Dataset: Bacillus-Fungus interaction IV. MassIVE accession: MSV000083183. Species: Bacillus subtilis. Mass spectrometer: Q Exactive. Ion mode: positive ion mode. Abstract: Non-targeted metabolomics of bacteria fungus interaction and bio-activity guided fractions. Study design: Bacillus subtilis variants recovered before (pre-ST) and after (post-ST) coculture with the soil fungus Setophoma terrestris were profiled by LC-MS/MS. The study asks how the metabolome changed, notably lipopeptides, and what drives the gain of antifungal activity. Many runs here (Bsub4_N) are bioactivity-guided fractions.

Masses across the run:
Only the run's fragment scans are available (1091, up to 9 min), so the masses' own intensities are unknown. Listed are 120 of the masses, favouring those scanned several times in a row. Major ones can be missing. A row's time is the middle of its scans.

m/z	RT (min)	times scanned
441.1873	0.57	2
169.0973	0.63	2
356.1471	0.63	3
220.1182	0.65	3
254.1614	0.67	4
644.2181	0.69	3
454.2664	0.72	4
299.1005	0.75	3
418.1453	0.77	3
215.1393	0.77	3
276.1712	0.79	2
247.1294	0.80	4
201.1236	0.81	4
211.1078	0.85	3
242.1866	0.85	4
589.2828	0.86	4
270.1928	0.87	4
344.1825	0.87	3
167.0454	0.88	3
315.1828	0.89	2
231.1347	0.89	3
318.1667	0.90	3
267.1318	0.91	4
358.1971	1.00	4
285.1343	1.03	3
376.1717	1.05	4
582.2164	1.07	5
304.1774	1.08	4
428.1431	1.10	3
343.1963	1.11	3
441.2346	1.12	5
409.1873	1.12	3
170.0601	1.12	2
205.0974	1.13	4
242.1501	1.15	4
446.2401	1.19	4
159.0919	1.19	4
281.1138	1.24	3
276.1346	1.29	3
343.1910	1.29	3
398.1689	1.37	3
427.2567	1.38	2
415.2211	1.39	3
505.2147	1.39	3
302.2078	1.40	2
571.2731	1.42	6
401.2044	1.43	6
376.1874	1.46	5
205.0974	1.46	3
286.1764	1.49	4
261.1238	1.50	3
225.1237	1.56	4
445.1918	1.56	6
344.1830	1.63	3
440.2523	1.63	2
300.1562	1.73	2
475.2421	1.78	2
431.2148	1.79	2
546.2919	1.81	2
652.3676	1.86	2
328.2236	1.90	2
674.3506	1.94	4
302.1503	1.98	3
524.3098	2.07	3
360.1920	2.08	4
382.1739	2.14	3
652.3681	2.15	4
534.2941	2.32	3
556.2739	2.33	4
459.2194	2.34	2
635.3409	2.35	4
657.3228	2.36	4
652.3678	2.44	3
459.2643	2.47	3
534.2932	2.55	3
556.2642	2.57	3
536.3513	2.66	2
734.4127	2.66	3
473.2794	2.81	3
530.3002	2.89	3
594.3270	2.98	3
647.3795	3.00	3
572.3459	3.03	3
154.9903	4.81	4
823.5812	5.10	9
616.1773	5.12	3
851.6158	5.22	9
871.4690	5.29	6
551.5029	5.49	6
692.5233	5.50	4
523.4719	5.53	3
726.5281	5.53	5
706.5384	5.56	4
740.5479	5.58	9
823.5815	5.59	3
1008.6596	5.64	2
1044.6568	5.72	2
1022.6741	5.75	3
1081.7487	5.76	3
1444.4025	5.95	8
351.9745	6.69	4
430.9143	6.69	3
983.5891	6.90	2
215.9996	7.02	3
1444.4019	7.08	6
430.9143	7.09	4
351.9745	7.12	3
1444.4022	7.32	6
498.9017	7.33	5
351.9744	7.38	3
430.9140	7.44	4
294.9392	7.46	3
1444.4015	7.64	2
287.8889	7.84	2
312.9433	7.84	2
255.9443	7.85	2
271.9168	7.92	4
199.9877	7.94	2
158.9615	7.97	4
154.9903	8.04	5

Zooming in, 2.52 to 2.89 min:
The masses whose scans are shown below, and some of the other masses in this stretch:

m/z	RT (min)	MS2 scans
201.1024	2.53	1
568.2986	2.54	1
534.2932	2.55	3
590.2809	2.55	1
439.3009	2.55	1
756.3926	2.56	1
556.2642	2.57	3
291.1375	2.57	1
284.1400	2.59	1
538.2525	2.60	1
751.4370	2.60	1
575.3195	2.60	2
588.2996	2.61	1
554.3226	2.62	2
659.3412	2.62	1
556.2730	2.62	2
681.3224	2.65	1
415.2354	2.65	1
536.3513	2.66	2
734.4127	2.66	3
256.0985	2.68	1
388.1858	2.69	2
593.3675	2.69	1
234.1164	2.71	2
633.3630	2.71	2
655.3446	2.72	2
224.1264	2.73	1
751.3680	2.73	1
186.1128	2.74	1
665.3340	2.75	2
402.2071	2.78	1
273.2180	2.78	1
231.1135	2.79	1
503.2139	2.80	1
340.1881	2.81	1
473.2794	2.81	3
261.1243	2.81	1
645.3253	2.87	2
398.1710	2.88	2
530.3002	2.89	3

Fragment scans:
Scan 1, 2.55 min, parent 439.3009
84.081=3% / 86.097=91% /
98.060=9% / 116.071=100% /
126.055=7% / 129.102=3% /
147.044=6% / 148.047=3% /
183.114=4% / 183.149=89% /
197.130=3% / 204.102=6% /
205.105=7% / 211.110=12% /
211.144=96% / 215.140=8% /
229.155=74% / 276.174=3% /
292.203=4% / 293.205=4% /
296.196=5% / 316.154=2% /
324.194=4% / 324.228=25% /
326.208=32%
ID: Low-mass fragments fit 126.055 C6H8NO2+, 116.071 C5H10NO2+, 98.060 C5H8NO+, 86.097 C5H12N+. Often a marker: 86.097 (leucine or isoleucine immonium); isomers are possible.

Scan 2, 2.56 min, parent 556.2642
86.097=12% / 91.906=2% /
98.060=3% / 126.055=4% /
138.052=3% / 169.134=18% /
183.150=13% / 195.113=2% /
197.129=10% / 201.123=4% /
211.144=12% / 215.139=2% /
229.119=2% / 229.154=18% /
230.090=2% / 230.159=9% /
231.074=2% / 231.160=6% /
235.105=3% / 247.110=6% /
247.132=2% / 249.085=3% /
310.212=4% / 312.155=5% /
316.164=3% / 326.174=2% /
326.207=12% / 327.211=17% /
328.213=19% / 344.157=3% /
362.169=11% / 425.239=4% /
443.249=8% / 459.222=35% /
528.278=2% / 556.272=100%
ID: Low-mass fragments fit 169.134 C9H17N2O+, 86.097 C5H12N+. Often a marker: 86.097 (leucine or isoleucine immonium); isomers are possible.

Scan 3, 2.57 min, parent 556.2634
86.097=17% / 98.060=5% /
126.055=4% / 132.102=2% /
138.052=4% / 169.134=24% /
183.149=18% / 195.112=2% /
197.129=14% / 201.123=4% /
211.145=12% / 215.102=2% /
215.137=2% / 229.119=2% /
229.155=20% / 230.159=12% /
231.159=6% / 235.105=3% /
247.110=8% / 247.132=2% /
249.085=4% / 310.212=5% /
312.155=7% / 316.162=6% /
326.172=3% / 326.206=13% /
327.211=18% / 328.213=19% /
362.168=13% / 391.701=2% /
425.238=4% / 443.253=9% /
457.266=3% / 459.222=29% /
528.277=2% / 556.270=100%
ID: Low-mass fragments fit 169.134 C9H17N2O+, 86.097 C5H12N+. Often a marker: 86.097 (leucine or isoleucine immonium); isomers are possible.

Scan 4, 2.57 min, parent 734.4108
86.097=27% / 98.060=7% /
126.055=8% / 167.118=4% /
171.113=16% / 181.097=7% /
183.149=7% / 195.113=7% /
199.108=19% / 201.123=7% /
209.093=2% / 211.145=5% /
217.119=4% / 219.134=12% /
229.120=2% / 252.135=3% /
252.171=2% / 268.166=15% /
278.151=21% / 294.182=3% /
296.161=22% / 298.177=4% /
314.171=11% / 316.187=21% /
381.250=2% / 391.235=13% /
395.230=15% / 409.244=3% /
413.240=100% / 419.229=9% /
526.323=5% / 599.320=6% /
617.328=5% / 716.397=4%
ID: Ion formula probably C35H56N7O10+.
Fragment ions: 86.097 C5H12N+; 98.060 C5H8NO+; 126.055 C6H8NO2+; 167.118 C9H15N2O+; 171.113 C8H15N2O2+; 181.097 C9H13N2O2+; 183.149 C10H19N2O+; 195.113 C10H15N2O2+; 199.108 C9H15N2O3+; 201.123 C9H17N2O3+; 211.145 C11H19N2O2+; 219.134 C9H19N2O4+; 268.166 C13H22N3O3+; 278.151 C14H20N3O3+; 617.328 C30H45N6O8+; 716.397 C35H54N7O9+

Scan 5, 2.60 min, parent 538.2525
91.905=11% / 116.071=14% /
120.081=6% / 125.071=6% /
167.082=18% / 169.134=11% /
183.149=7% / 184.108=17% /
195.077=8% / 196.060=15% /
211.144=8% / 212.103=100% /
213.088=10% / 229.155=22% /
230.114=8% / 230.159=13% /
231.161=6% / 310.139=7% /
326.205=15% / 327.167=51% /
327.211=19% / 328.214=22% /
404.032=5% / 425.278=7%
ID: Ion formula probably C24H36N5O9+. A better scan would help confirm this.
Structure candidates for C24H35N5O9 [M+H]+, most likely first: CC(C)C(NC(=O)CNC(=O)C(Cc1ccccc1)NC(=O)C(CCC(=O)O)NC(=O)C(N)CO)C(=O)O (in silico): 10%; something else: 90%
Fragment ions: 116.071 C5H10NO2+; 120.081 C8H10N+; 125.071 C6H9N2O+; 167.082 C8H11N2O2+; 169.134 C9H17N2O+; 183.149 C10H19N2O+; 184.108 C8H14N3O2+; 195.077 C9H11N2O3+; 196.060 C9H10NO4+; 211.144 C11H19N2O2+; 212.103 C9H14N3O3+; 213.088 C9H13N2O4+; 229.155 C11H21N2O3+; 230.114 C9H16N3O4+; 310.139 C14H20N3O5+

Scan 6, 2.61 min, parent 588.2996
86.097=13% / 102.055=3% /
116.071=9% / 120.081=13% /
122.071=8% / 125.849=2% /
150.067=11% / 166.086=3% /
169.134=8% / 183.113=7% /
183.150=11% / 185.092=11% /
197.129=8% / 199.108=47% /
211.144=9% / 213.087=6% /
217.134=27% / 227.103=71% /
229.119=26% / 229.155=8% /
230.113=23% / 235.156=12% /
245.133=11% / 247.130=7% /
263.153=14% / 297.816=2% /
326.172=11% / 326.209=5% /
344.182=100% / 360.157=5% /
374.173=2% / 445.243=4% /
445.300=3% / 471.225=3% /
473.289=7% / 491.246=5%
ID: Ion C29H42N5O8+, likely [M+H]+ of C29H41N5O8; structure open.
Structure candidates for C29H41N5O8 [M+H]+, most likely first: CC(C)C(NC(=O)C(CCC(=O)O)NC(=O)C1CCCN1C(=O)C(Cc1ccccc1)NC(=O)C1CCCN1)C(=O)O (in silico): 22%; something else: 78%
Fragment ions: 86.097 C5H12N+; 116.071 C5H10NO2+; 120.081 C8H10N+; 122.071 C6H8N3+; 150.067 C7H8N3O+; 169.134 C9H17N2O+; 183.113 C9H15N2O2+; 183.150 C10H19N2O+; 185.092 C8H13N2O3+; 197.129 C10H17N2O2+; 199.108 C9H15N2O3+; 211.144 C11H19N2O2+; 213.087 C9H13N2O4+; 217.134 C13H17N2O+; 227.103 C10H15N2O4+; 229.119 C10H17N2O4+; 229.155 C11H21N2O3+; 230.113 C9H16N3O4+; 235.156 C12H19N4O+; 245.133 C19H17+; 247.130 C10H19N2O5+; 263.153 C15H21NO3+•; 326.172 C15H24N3O5+; 326.209 C16H28N3O4+; 344.182 C15H26N3O6+

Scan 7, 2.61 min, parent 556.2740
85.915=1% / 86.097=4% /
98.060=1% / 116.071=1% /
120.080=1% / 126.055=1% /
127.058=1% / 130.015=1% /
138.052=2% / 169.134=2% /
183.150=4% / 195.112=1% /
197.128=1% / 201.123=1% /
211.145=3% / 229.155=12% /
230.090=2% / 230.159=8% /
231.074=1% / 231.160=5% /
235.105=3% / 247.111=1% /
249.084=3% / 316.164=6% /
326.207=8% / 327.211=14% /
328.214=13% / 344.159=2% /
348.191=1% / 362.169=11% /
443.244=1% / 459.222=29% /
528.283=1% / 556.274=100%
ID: Ion formula probably C26H39N5NaO7+. A better scan would help confirm this.
Fragment ions: 86.097 C5H12N+; 98.060 C5H8NO+; 138.052 C5H9NNaO2+; 169.134 C9H17N2O+; 183.150 C10H19N2O+; 201.123 C9H17N2O3+; 211.145 C11H19N2O2+; 229.155 C11H21N2O3+; 230.159 C7H21N5NaO2+; 231.074 C10H12N2NaO3+; 235.105 C10H16N2NaO3+; 247.111 C18H15O+; 316.164 C15H23N3NaO3+; 326.207 C16H28N3O4+; 344.159 C16H23N3NaO4+; 556.274 C26H39N5NaO7+ precursor

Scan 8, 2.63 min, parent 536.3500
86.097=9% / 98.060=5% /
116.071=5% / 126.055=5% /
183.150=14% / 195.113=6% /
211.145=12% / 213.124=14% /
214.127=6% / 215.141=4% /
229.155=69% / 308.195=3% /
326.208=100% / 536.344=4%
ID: Low-mass fragments fit 116.071 C5H10NO2+, 86.097 C5H12N+.

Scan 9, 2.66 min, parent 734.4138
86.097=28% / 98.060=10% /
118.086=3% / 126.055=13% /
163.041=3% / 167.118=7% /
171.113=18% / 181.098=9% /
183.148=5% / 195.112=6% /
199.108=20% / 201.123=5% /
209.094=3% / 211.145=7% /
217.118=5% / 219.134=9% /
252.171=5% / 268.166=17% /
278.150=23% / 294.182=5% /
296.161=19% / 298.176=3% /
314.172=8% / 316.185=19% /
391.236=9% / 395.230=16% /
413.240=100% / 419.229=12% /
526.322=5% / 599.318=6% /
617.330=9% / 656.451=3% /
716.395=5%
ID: Ion formula probably C35H56N7O10+.
Fragment ions: 86.097 C5H12N+; 98.060 C5H8NO+; 126.055 C6H8NO2+; 167.118 C9H15N2O+; 171.113 C8H15N2O2+; 181.098 C9H13N2O2+; 183.148 C10H19N2O+; 199.108 C9H15N2O3+; 201.123 C9H17N2O3+; 211.145 C11H19N2O2+; 217.118 C9H17N2O4+; 219.134 C9H19N2O4+; 252.171 C13H22N3O2+; 268.166 C13H22N3O3+; 278.150 C14H20N3O3+; 294.182 C15H24N3O3+; 316.185 C12H24N6O4+•; 391.236 C20H31N4O4+; 599.318 C30H43N6O7+; 716.395 C35H54N7O9+

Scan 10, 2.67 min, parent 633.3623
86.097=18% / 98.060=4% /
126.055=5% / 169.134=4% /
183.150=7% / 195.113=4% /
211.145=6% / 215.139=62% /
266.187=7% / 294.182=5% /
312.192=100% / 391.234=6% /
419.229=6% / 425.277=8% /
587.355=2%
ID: Ion C31H49N6O8+, likely [M+H]+ of C31H48N6O8; structure open.
Fragment ions: 86.097 C5H12N+; 126.055 C6H8NO2+; 183.150 C10H19N2O+; 195.113 C10H15N2O2+; 211.145 C11H19N2O2+; 215.139 C10H19N2O3+; 266.187 C14H24N3O2+; 294.182 C15H24N3O3+; 312.192 C15H26N3O4+; 419.229 C21H31N4O5+; 425.277 C21H37N4O5+

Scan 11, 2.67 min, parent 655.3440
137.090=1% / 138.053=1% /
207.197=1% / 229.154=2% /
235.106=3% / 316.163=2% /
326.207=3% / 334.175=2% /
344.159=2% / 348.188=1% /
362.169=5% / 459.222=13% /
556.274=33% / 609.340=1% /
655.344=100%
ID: Elutes with scan 10, and the two masses fit one molecule, C31H48N6O8, as [M+H]+ there and [M+Na]+ here. That would make the ion C31H48N6NaO8+.
Fragment ions: 229.154 C11H21N2O3+; 235.106 C10H16N2NaO3+; 326.207 C16H28N3O4+; 655.344 C31H48N6NaO8+ precursor

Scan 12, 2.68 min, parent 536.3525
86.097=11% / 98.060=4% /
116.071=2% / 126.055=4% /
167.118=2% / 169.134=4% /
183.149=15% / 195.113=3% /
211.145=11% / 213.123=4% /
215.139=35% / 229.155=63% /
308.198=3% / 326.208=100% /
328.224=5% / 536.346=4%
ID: Low-mass fragments fit 86.097 C5H12N+. Ranked ion formulas (unconfirmed): C29H50N3O4S+, score 0.12.

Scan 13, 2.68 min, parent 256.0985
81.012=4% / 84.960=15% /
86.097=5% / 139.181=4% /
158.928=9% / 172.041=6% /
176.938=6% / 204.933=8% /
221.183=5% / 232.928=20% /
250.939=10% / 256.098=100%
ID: Ion formula C10H19NNaO3S+; adduct and structure open. This ion alone may not settle the call.

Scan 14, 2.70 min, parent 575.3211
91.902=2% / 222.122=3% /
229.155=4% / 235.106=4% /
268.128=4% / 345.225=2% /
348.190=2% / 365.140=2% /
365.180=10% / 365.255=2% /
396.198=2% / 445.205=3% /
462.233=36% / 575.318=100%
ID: Tentatively CCC(C)C(NC(=O)C(N)CC(N)=O)C(=O)N1CCCC1C(=O)N1CCCC1C(=O)NC(CC(C)C)C(=O)O or a related isomer (C26H44N6O7, [M+Na]+).
Structure candidates for C26H44N6O7 [M+Na]+, most likely first: CCC(C)C(NC(=O)C(N)CC(N)=O)C(=O)N1CCCC1C(=O)N1CCCC1C(=O)NC(CC(C)C)C(=O)O: 43%; CCC(C)C(NC(=O)C1CCCN1C(=O)C1CCCN1C(=O)C(NC(=O)C(N)CC(N)=O)C(C)CC)C(=O)O (in silico): 3%; something else: 54%
Fragment ions: 235.106 C10H16N2NaO3+; 348.190 C16H27N3NaO4+; 445.205 C20H30N4NaO6+; 462.233 C20H33N5NaO6+; 575.318 C26H44N6NaO7+ precursor

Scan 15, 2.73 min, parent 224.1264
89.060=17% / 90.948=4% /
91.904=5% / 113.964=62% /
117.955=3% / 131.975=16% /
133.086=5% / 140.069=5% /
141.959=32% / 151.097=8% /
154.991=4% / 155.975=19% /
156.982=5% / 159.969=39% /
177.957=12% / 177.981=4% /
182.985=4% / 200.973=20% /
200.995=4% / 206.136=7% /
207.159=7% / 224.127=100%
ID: Ion formula C10H19NNaO3+; adduct and structure open. This ion alone may not settle the call. Some main peaks are unassigned, so the spectrum may be mixed.

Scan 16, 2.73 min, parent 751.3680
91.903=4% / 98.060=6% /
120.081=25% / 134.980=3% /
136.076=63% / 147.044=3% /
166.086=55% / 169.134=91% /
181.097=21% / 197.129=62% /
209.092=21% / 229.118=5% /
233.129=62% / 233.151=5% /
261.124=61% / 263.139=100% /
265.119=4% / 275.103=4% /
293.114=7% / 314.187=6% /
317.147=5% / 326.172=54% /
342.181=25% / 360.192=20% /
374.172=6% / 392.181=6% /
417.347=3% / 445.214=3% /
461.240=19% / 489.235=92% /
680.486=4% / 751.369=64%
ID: [M+H]+ of C38H50N6O10; probably CC(C)C(NC(=O)C1CCCN1C(=O)C(N)Cc1ccc(O)cc1)C(=O)NC(CCC(=O)O)C(=O)N1CCCC1C(=O)NC(Cc1ccccc1)C(=O)O or a near isomer.
Fragment ions: 98.060 C5H8NO+; 120.081 C8H10N+; 136.076 C8H10NO+; 166.086 C9H12NO2+; 169.134 C9H17N2O+; 181.097 C9H13N2O2+; 197.129 C10H17N2O2+; 209.092 C10H13N2O3+; 233.129 C13H17N2O2+; 261.124 C14H17N2O3+; 263.139 C14H19N2O3+; 314.187 C18H24N3O2+; 326.172 C15H24N3O5+; 342.181 C19H24N3O3+; 360.192 C19H26N3O4+; 374.172 C19H24N3O5+; 392.181 C19H26N3O6+; 489.235 C24H33N4O7+; 751.369 C38H51N6O10+ precursor

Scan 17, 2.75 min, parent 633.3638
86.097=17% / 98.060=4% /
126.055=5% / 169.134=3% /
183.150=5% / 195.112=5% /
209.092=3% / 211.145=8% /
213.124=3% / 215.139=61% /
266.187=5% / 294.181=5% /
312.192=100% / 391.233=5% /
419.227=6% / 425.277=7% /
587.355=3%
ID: Ion C31H49N6O8+, likely [M+H]+ of C31H48N6O8; structure open.
Fragment ions: 86.097 C5H12N+; 126.055 C6H8NO2+; 183.150 C10H19N2O+; 195.112 C10H15N2O2+; 211.145 C11H19N2O2+; 215.139 C10H19N2O3+; 266.187 C14H24N3O2+; 294.181 C15H24N3O3+; 312.192 C15H26N3O4+; 425.277 C21H37N4O5+

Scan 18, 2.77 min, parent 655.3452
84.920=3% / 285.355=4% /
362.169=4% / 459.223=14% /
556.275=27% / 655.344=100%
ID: Comes out with scan 10, and together they fit one molecule, C31H48N6O8, as [M+H]+ there and [M+Na]+ here. The ion is then C31H48N6NaO8+.

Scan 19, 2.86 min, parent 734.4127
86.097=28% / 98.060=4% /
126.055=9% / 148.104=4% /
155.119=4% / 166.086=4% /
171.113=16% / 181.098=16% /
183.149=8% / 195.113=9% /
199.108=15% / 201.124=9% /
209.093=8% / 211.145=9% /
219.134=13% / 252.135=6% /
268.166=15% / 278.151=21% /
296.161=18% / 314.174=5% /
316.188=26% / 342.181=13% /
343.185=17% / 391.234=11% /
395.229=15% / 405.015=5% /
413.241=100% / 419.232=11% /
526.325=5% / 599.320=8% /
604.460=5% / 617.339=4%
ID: Ion formula probably C35H56N7O10+.
Fragment ions: 86.097 C5H12N+; 98.060 C5H8NO+; 126.055 C6H8NO2+; 166.086 C9H12NO2+; 171.113 C8H15N2O2+; 181.098 C9H13N2O2+; 183.149 C10H19N2O+; 195.113 C10H15N2O2+; 199.108 C9H15N2O3+; 201.124 C9H17N2O3+; 209.093 C10H13N2O3+; 211.145 C11H19N2O2+; 219.134 C9H19N2O4+; 252.135 C12H18N3O3+; 268.166 C13H22N3O3+; 278.151 C14H20N3O3+; 314.174 C15H20N7O+; 342.181 C19H24N3O3+; 526.325 C25H44N5O7+

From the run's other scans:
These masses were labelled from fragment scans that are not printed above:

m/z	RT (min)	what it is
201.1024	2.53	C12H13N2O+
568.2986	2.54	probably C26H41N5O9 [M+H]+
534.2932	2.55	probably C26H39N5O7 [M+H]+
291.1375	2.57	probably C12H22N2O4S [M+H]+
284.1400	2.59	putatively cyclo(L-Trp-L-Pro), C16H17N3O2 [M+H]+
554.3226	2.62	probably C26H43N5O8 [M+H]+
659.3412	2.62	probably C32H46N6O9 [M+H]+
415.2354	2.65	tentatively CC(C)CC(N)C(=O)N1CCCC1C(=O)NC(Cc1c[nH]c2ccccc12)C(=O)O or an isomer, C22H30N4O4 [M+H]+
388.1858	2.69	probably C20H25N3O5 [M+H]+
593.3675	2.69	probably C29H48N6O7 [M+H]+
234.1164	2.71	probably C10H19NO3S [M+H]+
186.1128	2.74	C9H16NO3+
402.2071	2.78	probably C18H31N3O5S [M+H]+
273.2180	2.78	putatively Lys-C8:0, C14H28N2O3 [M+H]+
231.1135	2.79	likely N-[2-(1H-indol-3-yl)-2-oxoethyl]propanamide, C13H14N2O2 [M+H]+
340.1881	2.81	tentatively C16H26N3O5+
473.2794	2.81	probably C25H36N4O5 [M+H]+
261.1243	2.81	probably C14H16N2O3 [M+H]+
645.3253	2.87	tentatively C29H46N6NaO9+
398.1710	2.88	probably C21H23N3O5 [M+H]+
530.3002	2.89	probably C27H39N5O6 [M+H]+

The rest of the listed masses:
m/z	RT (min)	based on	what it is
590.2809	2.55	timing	probably [M+Na]+ of the molecule that gives 568.2986 (C26H41N5O9)
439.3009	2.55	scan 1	unlabelled
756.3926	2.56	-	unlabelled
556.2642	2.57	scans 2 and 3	unlabelled
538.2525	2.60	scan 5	tentatively C24H36N5O9+
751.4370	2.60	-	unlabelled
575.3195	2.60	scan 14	tentatively CCC(C)C(NC(=O)C(N)CC(N)=O)C(=O)N1CCCC1C(=O)N1CCCC1C(=O)NC(CC(C)C)C(=O)O or an isomer, C26H44N6O7 [M+Na]+
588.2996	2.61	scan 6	probably C29H41N5O8 [M+H]+
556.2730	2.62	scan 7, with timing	probably [M+Na]+ of the molecule that gives 534.2932 (C26H39N5O7)
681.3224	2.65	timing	probably [M+Na]+ of the molecule that gives 659.3412 (C32H46N6O9)
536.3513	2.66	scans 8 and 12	unlabelled
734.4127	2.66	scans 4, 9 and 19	tentatively C35H56N7O10+
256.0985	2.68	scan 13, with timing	probably [M+Na]+ of the molecule that gives 234.1164 (C10H19NO3S)
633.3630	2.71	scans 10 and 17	probably C31H48N6O8 [M+H]+
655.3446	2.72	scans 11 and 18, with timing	probably [M+Na]+ of the molecule that gives 633.3630 (C31H48N6O8)
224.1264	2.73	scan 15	probably C10H19NNaO3+ (the spectrum may be mixed)
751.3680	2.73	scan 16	likely CC(C)C(NC(=O)C1CCCN1C(=O)C(N)Cc1ccc(O)cc1)C(=O)NC(CCC(=O)O)C(=O)N1CCCC1C(=O)NC(Cc1ccccc1)C(=O)O or an isomer, C38H50N6O10 [M+H]+
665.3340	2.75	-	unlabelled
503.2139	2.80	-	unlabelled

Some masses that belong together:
- At 2.54 min, 2 masses probably come from one molecule, C26H41N5O9: 568.2986 [M+H]+ and 590.2809 [M+Na]+.
- At 2.55 min, 2 masses probably come from one molecule, C26H39N5O7: 534.2932 [M+H]+ and 556.2730 [M+Na]+.
- At 2.62 min, 2 masses probably come from one molecule, C32H46N6O9: 659.3412 [M+H]+ and 681.3224 [M+Na]+.
- At 2.71 min, 2 masses probably come from one molecule, C10H19NO3S: 234.1164 [M+H]+ and 256.0985 [M+Na]+.
- At 2.71 min, 2 masses probably come from one molecule, C31H48N6O8: 633.3630 [M+H]+ and 655.3446 [M+Na]+.